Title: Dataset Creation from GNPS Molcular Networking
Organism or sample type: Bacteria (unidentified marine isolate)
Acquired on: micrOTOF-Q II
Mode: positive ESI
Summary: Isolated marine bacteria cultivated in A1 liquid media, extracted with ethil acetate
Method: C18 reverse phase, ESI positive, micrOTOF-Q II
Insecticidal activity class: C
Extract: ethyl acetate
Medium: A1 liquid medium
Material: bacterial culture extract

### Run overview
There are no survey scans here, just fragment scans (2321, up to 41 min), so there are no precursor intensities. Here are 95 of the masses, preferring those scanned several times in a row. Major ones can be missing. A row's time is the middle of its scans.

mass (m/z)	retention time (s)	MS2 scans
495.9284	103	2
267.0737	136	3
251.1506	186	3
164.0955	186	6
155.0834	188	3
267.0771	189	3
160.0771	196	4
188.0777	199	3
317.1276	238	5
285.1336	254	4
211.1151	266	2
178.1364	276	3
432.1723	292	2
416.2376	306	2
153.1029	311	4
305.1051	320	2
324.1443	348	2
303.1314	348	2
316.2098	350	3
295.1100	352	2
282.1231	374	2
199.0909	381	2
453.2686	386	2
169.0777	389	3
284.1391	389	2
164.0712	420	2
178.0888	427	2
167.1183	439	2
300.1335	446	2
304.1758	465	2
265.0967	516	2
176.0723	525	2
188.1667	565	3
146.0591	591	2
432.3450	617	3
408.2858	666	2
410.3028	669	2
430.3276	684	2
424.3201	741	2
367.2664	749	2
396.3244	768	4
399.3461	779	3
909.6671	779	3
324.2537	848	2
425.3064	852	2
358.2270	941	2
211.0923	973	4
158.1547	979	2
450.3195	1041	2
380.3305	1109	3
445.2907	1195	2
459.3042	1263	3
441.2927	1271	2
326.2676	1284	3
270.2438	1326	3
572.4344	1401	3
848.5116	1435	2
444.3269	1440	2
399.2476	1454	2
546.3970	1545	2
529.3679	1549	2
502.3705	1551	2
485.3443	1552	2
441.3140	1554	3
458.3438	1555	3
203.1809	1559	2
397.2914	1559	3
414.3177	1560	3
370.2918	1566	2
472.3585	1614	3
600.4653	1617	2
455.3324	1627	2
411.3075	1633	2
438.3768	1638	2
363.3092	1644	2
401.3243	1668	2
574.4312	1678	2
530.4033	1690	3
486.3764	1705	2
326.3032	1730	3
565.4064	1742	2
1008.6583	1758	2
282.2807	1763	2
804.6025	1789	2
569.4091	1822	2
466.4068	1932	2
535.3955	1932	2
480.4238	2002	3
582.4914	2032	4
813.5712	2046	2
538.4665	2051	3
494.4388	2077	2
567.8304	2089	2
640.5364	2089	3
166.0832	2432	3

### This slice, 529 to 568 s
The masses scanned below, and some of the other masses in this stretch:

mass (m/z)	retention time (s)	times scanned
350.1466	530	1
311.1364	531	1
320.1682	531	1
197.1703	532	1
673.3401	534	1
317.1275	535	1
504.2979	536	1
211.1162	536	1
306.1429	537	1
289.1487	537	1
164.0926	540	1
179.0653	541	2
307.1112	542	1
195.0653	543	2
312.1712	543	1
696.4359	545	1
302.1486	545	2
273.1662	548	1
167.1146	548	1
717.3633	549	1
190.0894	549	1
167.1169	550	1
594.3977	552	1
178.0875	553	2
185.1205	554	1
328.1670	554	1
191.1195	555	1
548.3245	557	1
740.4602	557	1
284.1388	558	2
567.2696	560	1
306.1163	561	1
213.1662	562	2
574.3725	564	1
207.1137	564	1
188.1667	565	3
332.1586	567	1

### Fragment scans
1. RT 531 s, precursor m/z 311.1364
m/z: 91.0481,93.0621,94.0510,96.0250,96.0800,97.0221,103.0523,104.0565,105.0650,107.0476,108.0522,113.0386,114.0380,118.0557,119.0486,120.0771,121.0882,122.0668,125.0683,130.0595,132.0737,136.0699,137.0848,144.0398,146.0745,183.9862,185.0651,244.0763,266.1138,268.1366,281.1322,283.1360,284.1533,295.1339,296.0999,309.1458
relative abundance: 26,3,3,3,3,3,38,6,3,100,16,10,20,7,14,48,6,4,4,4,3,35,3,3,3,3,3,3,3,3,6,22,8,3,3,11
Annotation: [M+H]+ of C18H18N2O3; probably cyclo(L-Tyr-Phe), O=C1NC(Cc2ccc(O)cc2)C(=O)NC1Cc1ccccc1 or a near isomer.
Peaks: m/z 119.0486 C8H7O+ | m/z 113.0386 C9H5+ | m/z 107.0476 C7H7O+ | m/z 103.0523 C8H7+ | m/z 91.0481 C2H7N2O2+

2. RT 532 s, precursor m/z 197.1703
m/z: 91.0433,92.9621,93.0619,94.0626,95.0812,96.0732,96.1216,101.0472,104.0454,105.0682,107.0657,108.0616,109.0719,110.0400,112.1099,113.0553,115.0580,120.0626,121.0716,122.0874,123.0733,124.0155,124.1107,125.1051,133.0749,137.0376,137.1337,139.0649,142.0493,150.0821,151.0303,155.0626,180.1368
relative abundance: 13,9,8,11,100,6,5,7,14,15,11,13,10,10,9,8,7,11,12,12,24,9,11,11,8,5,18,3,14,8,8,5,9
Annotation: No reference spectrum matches. No confident formula.

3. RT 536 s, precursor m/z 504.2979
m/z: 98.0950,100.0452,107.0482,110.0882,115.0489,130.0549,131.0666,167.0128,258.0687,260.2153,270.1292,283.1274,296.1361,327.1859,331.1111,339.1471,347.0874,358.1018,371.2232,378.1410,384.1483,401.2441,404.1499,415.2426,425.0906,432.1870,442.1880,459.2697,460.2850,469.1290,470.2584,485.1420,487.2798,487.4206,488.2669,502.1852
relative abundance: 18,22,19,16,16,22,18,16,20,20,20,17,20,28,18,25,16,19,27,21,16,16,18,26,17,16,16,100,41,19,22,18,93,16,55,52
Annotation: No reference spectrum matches. No confident formula. Losses from the precursor: CH3NO to 459.2697. By mass alone: 98.0950 C6H12N+.

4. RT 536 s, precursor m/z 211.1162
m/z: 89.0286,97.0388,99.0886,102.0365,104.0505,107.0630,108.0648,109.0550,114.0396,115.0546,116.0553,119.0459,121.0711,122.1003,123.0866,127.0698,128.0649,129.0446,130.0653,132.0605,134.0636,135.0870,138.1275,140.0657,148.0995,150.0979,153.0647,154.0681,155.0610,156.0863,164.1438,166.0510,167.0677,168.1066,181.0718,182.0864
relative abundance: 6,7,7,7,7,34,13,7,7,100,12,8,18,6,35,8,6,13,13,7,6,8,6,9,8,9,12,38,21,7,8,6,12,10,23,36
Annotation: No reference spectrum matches. No confident formula.

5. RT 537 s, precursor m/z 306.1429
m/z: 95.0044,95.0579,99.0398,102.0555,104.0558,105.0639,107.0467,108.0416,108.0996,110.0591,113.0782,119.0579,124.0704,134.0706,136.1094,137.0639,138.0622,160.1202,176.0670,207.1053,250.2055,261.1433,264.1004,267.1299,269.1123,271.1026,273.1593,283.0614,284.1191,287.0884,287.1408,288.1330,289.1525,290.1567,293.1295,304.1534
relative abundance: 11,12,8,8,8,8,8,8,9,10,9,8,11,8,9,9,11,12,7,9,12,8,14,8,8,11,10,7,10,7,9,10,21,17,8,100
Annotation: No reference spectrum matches. No confident formula. Losses from the precursor: H2O to 288.1330, H2O + NH3 to 271.1026. By mass alone: 105.0639 C3H9N2O2+, 102.0555 C4H8NO2+.

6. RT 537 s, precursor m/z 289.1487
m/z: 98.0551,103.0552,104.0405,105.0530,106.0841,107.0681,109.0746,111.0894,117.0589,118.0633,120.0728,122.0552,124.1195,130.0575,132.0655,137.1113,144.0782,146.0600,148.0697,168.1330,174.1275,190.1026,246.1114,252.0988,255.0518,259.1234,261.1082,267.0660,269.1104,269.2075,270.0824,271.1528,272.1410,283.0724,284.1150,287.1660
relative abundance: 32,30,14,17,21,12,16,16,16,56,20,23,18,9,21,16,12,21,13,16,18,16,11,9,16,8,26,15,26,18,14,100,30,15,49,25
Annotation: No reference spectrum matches. No confident formula. By mass alone: 107.0681 C4H11O3+, 106.0841 C4H12NO2+, 105.0530 C4H9O3+.

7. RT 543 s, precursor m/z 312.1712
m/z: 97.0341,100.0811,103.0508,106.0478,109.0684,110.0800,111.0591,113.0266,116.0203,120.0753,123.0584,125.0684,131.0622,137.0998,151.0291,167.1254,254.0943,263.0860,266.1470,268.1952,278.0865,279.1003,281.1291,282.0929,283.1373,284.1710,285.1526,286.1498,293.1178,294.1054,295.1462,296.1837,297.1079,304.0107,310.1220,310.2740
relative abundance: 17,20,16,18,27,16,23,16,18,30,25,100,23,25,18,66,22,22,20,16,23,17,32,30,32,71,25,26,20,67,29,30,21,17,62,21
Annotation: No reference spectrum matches. No confident formula. Losses from the precursor: CH5N to 281.1291. By mass alone: 106.0478 C3H8NO3+.

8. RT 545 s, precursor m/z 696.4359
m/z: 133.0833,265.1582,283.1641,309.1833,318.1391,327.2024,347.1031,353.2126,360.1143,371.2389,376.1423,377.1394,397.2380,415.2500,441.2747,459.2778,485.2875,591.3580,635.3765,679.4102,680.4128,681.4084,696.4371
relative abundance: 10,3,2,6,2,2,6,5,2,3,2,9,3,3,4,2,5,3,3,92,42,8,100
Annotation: [M+NH4]+ of C30H62O16; best candidate, uncertain: HO-PEG15-OH, OCCOCCOCCOCCOCCOCCOCCOCCOCCOCCOCCOCCOCCOCCOCCO.
Structure candidates for C30H62O16 [M+NH4]+, most likely first: HO-PEG15-OH, OCCOCCOCCOCCOCCOCCOCCOCCOCCOCCOCCOCCOCCOCCOCCO 55% | not listed 45%
Peaks: m/z 696.4371 C30H66NO16+ precursor | m/z 679.4102 C30H63O16+ | m/z 309.1833 C21H25O2+

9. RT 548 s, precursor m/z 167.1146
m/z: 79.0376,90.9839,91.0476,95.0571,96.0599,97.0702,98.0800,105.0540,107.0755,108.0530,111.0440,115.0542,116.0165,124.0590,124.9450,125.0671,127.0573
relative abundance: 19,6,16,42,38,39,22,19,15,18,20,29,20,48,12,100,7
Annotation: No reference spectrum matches. No confident formula. Losses from the precursor: C3H6 to 125.0671.

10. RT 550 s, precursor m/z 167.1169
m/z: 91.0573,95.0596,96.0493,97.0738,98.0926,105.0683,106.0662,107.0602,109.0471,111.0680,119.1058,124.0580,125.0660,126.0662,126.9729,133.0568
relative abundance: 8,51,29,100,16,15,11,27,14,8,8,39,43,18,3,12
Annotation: Likely formula C9H14N2O ([M+H]+, ion C9H15N2O+).
Structure candidates for C9H14N2O [M+H]+, most likely first: 3-Isobutyl-2-methoxypyrazine, COc1nccnc1CC(C)C 38% | not listed 62%
Peaks: m/z 107.0602 C6H7N2+ | m/z 106.0662 C7H8N+ | m/z 105.0683 C8H9+ | m/z 97.0738 C5H9N2+ | m/z 95.0596 C5H7N2+

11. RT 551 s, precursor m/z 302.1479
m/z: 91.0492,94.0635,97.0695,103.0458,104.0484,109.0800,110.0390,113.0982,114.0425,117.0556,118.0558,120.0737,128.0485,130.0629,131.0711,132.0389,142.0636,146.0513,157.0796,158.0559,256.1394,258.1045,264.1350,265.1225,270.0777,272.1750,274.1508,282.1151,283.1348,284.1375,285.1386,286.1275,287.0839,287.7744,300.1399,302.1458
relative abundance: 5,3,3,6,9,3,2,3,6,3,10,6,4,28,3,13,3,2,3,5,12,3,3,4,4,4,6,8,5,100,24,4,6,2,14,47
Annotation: Tentative composition C16H20N3O3+. A better scan would help confirm this.
Peaks: m/z 284.1375 C16H18N3O2+ | m/z 274.1508 C15H20N3O2+ | m/z 158.0559 C5H8N3O3+ | m/z 132.0389 C3H6N3O3+ | m/z 130.0629 C9H8N+ | m/z 128.0485 C9H6N+ | m/z 104.0484 C7H6N+ | m/z 91.0492 C2H7N2O2+

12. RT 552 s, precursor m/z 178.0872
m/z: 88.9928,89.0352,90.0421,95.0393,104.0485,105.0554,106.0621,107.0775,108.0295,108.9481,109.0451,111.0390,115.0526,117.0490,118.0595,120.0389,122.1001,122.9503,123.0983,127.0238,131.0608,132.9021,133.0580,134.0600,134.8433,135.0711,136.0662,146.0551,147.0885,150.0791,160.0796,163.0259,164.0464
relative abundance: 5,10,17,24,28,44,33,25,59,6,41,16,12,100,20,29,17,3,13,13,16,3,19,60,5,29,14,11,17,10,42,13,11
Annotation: Tentative composition C10H12NO2+. Much of the strong signal is not assigned to this ion.

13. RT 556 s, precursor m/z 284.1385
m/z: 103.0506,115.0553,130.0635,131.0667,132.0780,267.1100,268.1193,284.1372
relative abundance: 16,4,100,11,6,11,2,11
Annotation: Putatively cyclo(L-Trp-L-Pro) (C16H17N3O2, [M+H]+): O=C1NC(Cc2c[nH]c3ccccc23)C(=O)N2CCCC12.
Peaks: m/z 284.1372 C16H18N3O2+ precursor | m/z 132.0780 C4H10N3O2+ | m/z 130.0635 C9H8N+ indolylmethyl (quinolinium) | m/z 103.0506 C3H7N2O2+

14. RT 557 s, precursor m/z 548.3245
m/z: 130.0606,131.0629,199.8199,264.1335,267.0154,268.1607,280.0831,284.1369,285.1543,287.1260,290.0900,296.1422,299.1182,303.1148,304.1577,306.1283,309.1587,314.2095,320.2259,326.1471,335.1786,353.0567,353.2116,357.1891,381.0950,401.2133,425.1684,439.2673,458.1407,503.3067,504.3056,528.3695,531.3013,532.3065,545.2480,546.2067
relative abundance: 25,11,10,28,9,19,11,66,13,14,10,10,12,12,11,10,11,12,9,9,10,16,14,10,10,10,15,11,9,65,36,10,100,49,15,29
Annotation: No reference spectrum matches. Ranked ion formulas (unconfirmed): C27H50NO8S+, score 0.13.

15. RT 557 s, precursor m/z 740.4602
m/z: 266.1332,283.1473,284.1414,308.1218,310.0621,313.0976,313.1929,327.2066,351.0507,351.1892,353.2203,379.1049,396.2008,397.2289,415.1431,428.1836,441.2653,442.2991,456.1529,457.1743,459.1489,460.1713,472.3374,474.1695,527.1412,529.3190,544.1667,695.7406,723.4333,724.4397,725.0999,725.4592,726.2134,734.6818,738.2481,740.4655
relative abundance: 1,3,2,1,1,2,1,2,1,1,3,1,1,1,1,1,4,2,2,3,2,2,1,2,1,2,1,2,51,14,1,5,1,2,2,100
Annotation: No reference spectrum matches. No confident formula. Losses from the precursor: NH3 to 723.4333.

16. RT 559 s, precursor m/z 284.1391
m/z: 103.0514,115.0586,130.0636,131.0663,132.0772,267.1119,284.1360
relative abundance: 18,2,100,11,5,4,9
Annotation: Ion formula C16H18N3O2+; adduct and structure open.
Peaks: m/z 284.1360 C16H18N3O2+ precursor | m/z 132.0772 C4H10N3O2+ | m/z 130.0636 C9H8N+ | m/z 103.0514 C3H7N2O2+

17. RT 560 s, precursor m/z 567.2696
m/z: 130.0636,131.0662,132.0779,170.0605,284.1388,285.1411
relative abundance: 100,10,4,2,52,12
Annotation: Appears at about the same time as scan 13, and the two masses fit one molecule, C16H17N3O2, as [M+H]+ there and [2M+H]+ here. So this ion is probably C32H35N6O4+.
Peaks: m/z 130.0636 C9H8N+

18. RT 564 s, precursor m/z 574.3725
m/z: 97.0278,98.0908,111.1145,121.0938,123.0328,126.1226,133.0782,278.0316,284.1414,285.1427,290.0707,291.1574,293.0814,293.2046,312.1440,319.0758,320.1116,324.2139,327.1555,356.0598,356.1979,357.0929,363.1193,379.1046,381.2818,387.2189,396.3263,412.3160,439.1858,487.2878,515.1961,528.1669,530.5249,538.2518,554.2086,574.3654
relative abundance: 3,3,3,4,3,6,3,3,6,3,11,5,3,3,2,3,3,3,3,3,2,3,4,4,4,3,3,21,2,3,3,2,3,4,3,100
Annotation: Tentative composition C33H52NO7+. A better scan would help confirm this.
Structure candidates for C33H53NO8 [M+H-H2O]+, most likely first: Edpetiline, CC1CCC2N(C1)CC1C3CC4C(CC(=O)C5CC(OC6OC(CO)C(O)C(O)C6O)CCC54C)C3CCC1C2(C)O 11% | not listed 89%
Peaks: m/z 574.3654 C33H52NO7+ precursor | m/z 396.3263 C27H42NO+ | m/z 387.2189 C23H31O5+ | m/z 381.2818 C19H41O7+ | m/z 327.1555 C20H23O4+ | m/z 324.2139 C18H30NO4+ | m/z 320.1116 C16H18NO6+ | m/z 312.1440 C15H22NO6+ | m/z 293.0814 C18H13O4+ | m/z 291.1574 C17H23O4+ | m/z 284.1414 C21H18N+ | m/z 111.1145 C8H15+ | m/z 97.0278 C5H5O2+

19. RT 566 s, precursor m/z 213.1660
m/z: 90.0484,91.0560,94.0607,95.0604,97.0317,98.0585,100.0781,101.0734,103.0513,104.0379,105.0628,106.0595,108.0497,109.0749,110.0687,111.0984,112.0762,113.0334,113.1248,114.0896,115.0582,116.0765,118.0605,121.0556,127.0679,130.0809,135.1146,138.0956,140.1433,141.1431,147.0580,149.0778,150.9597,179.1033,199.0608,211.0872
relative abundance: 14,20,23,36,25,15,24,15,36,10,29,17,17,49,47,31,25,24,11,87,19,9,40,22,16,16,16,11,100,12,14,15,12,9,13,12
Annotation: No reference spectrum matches. No confident formula.

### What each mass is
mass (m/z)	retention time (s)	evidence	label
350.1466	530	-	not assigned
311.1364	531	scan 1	likely cyclo(L-Tyr-Phe) or an isomer, C18H18N2O3 [M+H]+
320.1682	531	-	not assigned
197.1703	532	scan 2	not assigned
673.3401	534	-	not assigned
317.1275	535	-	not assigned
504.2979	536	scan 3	not assigned
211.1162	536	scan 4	not assigned
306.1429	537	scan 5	not assigned
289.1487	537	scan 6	not assigned
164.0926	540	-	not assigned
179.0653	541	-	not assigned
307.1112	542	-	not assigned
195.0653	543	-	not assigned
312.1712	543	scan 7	not assigned
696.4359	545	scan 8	tentatively HO-PEG15-OH, C30H62O16 [M+NH4]+, usually a lab contaminant
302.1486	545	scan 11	tentatively C16H20N3O3+
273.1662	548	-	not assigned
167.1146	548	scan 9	not assigned
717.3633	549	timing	probably [M+K]+ of the molecule that gives 696.4359 (tentatively HO-PEG15-OH), usually a lab contaminant
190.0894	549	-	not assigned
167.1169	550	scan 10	probably C9H14N2O [M+H]+
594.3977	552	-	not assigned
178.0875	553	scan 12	tentatively C10H12NO2+ (the spectrum may be mixed)
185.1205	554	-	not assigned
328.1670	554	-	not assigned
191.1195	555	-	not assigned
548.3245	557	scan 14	not assigned
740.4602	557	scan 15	not assigned
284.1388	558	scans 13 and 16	putatively cyclo(L-Trp-L-Pro), C16H17N3O2 [M+H]+
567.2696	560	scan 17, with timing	probably [2M+H]+ of the molecule that gives 284.1388 (putatively cyclo(L-Trp-L-Pro))
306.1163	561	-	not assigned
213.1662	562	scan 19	not assigned
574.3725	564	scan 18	tentatively C33H52NO7+
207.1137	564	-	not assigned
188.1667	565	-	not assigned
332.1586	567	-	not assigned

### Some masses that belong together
- At 545 s, 2 masses probably come from one molecule, tentatively HO-PEG15-OH (C30H62O16), usually a lab contaminant: 696.4359 [M+NH4]+ and 717.3633 [M+K]+.
- At 558 s, 2 masses probably come from one molecule, putatively cyclo(L-Trp-L-Pro) (C16H17N3O2): 284.1388 [M+H]+ and 567.2696 [2M+H]+.